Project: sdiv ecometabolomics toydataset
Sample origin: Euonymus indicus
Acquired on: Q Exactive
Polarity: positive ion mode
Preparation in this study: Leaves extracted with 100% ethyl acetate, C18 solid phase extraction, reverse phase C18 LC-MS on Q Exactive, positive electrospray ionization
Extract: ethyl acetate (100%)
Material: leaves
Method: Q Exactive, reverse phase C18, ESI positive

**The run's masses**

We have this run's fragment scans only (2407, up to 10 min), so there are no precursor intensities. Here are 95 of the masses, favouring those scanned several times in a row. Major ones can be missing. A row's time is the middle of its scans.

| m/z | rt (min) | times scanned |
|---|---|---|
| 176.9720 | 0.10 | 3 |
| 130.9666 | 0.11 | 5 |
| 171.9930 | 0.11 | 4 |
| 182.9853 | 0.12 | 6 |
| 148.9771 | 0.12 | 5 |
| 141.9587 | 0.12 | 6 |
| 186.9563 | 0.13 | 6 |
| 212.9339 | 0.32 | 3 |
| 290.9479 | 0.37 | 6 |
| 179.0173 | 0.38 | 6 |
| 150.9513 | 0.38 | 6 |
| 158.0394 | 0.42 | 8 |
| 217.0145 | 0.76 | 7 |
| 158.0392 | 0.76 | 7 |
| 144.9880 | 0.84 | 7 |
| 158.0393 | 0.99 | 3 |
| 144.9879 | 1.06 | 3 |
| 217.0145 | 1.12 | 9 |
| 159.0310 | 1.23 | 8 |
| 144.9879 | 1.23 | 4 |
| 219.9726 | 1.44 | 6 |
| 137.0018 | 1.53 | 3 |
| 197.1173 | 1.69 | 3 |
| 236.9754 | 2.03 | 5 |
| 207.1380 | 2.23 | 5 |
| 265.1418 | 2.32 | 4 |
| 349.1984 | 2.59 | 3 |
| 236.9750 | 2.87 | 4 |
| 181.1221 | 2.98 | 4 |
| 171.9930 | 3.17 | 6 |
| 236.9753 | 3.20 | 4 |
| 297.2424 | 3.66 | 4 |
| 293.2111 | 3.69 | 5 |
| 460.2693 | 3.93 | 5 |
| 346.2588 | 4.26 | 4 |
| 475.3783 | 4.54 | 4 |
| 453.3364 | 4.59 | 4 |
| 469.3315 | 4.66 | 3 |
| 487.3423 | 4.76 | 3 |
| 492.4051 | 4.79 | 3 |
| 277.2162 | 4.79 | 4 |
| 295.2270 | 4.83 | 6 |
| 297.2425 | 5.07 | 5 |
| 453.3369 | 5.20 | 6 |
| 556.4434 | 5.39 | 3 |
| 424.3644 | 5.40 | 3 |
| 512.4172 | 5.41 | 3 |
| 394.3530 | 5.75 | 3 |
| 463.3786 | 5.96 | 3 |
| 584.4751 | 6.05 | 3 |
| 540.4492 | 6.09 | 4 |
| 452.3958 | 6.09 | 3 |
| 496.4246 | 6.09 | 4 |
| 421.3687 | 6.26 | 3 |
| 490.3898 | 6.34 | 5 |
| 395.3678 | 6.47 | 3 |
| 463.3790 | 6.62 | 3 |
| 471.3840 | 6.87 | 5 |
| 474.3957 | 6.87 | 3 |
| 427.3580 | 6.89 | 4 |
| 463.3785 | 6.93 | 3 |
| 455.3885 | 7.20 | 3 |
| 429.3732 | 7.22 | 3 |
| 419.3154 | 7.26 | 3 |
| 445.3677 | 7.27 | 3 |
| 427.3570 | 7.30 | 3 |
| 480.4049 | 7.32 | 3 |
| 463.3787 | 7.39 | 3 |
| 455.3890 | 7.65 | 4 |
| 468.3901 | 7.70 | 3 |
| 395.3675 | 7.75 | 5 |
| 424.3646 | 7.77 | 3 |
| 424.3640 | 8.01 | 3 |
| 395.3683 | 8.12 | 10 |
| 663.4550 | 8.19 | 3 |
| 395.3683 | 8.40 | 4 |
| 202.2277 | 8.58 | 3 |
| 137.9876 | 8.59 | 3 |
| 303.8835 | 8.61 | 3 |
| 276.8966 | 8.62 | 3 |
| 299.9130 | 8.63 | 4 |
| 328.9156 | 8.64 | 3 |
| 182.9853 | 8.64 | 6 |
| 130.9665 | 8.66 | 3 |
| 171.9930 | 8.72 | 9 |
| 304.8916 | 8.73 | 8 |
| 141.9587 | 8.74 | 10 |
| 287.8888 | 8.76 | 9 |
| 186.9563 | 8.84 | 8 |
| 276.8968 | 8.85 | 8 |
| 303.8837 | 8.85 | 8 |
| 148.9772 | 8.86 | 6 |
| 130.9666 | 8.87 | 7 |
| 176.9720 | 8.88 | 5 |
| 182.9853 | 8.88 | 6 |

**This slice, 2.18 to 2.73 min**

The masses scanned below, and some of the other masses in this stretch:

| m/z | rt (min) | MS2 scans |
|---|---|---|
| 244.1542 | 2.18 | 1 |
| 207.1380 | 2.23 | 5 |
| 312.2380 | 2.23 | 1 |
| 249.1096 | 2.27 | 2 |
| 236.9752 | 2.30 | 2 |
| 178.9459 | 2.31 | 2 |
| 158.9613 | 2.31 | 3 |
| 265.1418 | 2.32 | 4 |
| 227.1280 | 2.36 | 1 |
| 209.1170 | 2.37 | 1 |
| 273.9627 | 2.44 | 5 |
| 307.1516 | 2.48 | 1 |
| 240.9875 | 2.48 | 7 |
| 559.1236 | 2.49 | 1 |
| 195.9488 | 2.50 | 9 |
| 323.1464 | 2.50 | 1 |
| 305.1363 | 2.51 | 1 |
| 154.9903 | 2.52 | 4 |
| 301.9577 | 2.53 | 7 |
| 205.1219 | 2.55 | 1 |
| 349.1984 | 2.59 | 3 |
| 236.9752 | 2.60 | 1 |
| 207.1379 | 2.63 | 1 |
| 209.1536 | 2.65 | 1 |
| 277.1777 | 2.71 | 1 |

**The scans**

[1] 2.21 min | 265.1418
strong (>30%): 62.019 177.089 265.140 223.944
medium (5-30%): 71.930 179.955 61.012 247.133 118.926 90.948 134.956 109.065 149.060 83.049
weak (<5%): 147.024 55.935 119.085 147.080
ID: Tentative composition C13H22NaO4+. A better scan would help confirm this. Much of the strong signal is not assigned to this ion.

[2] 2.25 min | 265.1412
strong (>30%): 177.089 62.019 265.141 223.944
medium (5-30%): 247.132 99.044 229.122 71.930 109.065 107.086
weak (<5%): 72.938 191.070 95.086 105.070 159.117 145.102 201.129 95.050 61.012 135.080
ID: Tentative composition C13H22NaO4+. This spectrum alone may not be enough to confirm it.
Peaks:
95.050 C6H7O+
95.086 C7H11+
99.044 C5H7O2+
105.070 C8H9+
107.086 C8H11+
109.065 C7H9O+
135.080 C9H11O+
145.102 C11H13+
159.117 C12H15+
177.089 C9H14NaO2+ loss of C4H8O2
247.132 C13H20NaO3+ loss of H2O
265.141 C13H22NaO4+ precursor

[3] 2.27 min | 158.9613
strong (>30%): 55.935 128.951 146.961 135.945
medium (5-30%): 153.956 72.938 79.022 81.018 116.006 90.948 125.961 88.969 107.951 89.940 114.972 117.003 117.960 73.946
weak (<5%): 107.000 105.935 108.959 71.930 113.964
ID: Reads as salt cluster ion.

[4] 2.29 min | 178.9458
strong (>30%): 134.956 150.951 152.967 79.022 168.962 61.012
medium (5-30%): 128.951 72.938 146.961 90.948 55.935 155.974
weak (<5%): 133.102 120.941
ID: Reads as inorganic or metal-containing ion.

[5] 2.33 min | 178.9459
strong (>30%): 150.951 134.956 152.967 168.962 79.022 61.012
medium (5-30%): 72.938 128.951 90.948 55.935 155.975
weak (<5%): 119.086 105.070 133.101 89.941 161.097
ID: Reads as inorganic or metal-containing ion.

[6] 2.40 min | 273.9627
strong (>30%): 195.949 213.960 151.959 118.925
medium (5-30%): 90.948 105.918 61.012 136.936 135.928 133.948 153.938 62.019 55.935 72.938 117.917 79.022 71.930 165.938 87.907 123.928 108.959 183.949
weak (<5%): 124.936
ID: Reads as inorganic or metal-containing ion.

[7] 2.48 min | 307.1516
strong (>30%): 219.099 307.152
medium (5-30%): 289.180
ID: Ion C15H24NaO5+, likely [M+Na]+ of C15H24O5; structure open.
Peaks:
219.099 C11H16NaO3+ loss of C4H8O2
307.152 C15H24NaO5+ precursor

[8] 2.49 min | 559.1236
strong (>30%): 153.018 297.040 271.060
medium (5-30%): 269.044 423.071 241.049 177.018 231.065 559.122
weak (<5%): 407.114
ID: Likely Garcinia biflavonoid 1, O=C1c2c(O)cc(O)c(C3C(=O)c4c(O)cc(O)cc4OC3c3ccc(O)cc3)c2OC(c2ccc(O)cc2)C1O or a close isomer (C30H22O11, [M+H]+). Likely class: Flavonoids.
Ranked candidates for C30H22O11 [M+H]+:
Garcinia biflavonoid 1, O=C1c2c(O)cc(O)c(C3C(=O)c4c(O)cc(O)cc4OC3c3ccc(O)cc3)c2OC(c2ccc(O)cc2)C1O (0.27)
O=C1CC(c2ccc(O)c(O)c2)Oc2c1c(O)cc(O)c2C1C(=O)c2c(O)cc(O)cc2OC1c1ccc(O)cc1 (0.16)
O=C1c2c(O)cc(O)cc2OC(c2ccc(O)cc2)C1c1c(O)cc2c(c1O)C(=O)C(O)(Cc1ccc(O)cc1)O2 (0.04)
O=C(C(O)=Cc1ccc(O)cc1)c1c(O)cc(O)c(C2C(=O)c3c(O)cc(O)cc3OC2c2ccc(O)cc2)c1O (0.03)
other (0.50)
Peaks:
153.018 C7H5O4+
177.018 C9H5O4+
231.065 C13H11O4+
271.060 C15H11O5+
297.040 C16H9O6+
407.114 C23H19O7+
559.122 C30H23O11+ precursor

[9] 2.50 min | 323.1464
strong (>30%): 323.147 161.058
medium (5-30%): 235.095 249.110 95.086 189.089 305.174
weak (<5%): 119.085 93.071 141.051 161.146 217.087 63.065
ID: Tentative composition C15H24NaO6+.
Peaks:
93.071 C7H9+
95.086 C7H11+
119.085 C9H11+
161.058 C8H10NaO2+
189.089 C10H14NaO2+
217.087 C13H13O3+
235.095 C11H16NaO4+ loss of C4H8O2
249.110 C12H18NaO4+ loss of C3H6O2
323.147 C15H24NaO6+ precursor

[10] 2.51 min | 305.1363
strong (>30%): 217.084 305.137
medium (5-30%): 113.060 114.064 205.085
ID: Ion C15H22NaO5+, likely [M+Na]+ of C15H22O5; structure open.
Ranked candidates for C15H22O5 [M+Na]+:
artemisinin, CC1CCC2C(C)C(=O)OC3OC4(C)CCC1C32OO4 (0.13)
other (0.87)
Peaks:
113.060 C6H9O2+
205.085 C10H14NaO3+
217.084 C11H14NaO3+ loss of C4H8O2
305.137 C15H22NaO5+ precursor

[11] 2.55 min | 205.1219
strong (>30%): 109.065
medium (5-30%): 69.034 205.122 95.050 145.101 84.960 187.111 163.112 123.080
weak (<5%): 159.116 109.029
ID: The ion is C13H17O2+.
Peaks:
69.034 C4H5O+
95.050 C6H7O+
109.029 C6H5O2+ loss of C7H12
109.065 C7H9O+ loss of C6H8O
123.080 C8H11O+ loss of C5H6O
159.116 C12H15+ loss of CH2O2
163.112 C11H15O+ loss of C2H2O
205.122 C13H17O2+ precursor

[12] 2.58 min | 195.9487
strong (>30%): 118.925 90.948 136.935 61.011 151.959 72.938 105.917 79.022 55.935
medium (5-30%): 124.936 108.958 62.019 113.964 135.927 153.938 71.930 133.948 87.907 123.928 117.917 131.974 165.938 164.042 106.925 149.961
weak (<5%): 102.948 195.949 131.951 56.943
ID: Reads as inorganic or metal-containing ion.

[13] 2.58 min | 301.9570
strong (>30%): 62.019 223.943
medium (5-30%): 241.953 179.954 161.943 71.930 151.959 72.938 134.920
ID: Reads as inorganic or metal-containing ion.

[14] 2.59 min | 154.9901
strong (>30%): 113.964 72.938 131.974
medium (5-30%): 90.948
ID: Reads as inorganic or metal-containing ion.

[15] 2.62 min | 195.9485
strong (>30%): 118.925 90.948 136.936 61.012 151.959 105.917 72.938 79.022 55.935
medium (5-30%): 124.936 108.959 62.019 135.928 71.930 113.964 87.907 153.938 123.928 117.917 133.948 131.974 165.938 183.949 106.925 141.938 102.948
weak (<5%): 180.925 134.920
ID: Reads as inorganic or metal-containing ion.

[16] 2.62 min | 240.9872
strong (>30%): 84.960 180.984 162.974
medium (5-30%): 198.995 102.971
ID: Reads as inorganic or metal-containing ion.

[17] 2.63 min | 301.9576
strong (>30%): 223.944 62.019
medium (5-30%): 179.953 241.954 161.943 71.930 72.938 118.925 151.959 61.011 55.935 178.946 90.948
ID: Reads as inorganic or metal-containing ion.

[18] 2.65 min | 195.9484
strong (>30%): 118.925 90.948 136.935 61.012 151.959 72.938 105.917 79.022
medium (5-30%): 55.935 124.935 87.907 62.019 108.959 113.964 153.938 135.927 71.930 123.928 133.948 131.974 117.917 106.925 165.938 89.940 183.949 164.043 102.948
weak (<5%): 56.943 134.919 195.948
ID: Reads as inorganic or metal-containing ion.

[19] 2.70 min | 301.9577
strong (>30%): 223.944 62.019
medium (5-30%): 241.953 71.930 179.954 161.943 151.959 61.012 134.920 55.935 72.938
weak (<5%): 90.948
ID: Reads as inorganic or metal-containing ion.

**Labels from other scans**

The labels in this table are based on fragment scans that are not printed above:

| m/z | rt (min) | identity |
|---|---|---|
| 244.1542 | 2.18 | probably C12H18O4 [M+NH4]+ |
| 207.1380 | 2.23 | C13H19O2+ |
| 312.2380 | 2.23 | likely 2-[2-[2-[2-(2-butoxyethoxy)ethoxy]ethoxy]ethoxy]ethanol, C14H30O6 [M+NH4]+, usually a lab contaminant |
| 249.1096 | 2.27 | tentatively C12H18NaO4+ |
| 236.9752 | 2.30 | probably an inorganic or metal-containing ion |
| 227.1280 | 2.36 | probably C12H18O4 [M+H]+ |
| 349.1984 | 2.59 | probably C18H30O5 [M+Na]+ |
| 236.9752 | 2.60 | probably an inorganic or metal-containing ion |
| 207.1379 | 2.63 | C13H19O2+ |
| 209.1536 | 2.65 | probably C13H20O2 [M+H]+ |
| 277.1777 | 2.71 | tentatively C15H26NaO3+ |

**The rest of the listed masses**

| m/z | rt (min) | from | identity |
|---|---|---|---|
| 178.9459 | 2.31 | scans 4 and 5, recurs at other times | probably an inorganic or metal-containing ion (perhaps background, or a peak's tail) |
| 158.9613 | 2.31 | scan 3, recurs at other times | probably a salt cluster ion (perhaps background, or a peak's tail) |
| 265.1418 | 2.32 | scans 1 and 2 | tentatively C13H22NaO4+ (the spectrum may be mixed) |
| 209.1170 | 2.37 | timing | probably [M+H-H2O]+ of the molecule that gives 227.1280 (C12H18O4) |
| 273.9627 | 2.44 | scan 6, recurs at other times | probably an inorganic or metal-containing ion (perhaps background, or a peak's tail) |
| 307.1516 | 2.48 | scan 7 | probably C15H24O5 [M+Na]+ |
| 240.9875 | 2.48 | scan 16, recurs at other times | probably an inorganic or metal-containing ion (perhaps background, or a peak's tail) |
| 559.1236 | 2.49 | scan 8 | likely Garcinia biflavonoid 1 or an isomer, C30H22O11 [M+H]+ |
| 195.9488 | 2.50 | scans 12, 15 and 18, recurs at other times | probably an inorganic or metal-containing ion (perhaps background, or a peak's tail) |
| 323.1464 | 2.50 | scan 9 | tentatively C15H24NaO6+ |
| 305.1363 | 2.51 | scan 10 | probably C15H22O5 [M+Na]+ |
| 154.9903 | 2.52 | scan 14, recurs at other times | probably an inorganic or metal-containing ion (perhaps background, or a peak's tail) |
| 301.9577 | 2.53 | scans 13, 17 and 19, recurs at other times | probably an inorganic or metal-containing ion (perhaps background, or a peak's tail) |
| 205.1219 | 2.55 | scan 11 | C13H17O2+ |

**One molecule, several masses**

- At 2.36 min, 2 masses probably come from one molecule, C12H18O4: 227.1280 [M+H]+ and 209.1170 [M+H-H2O]+.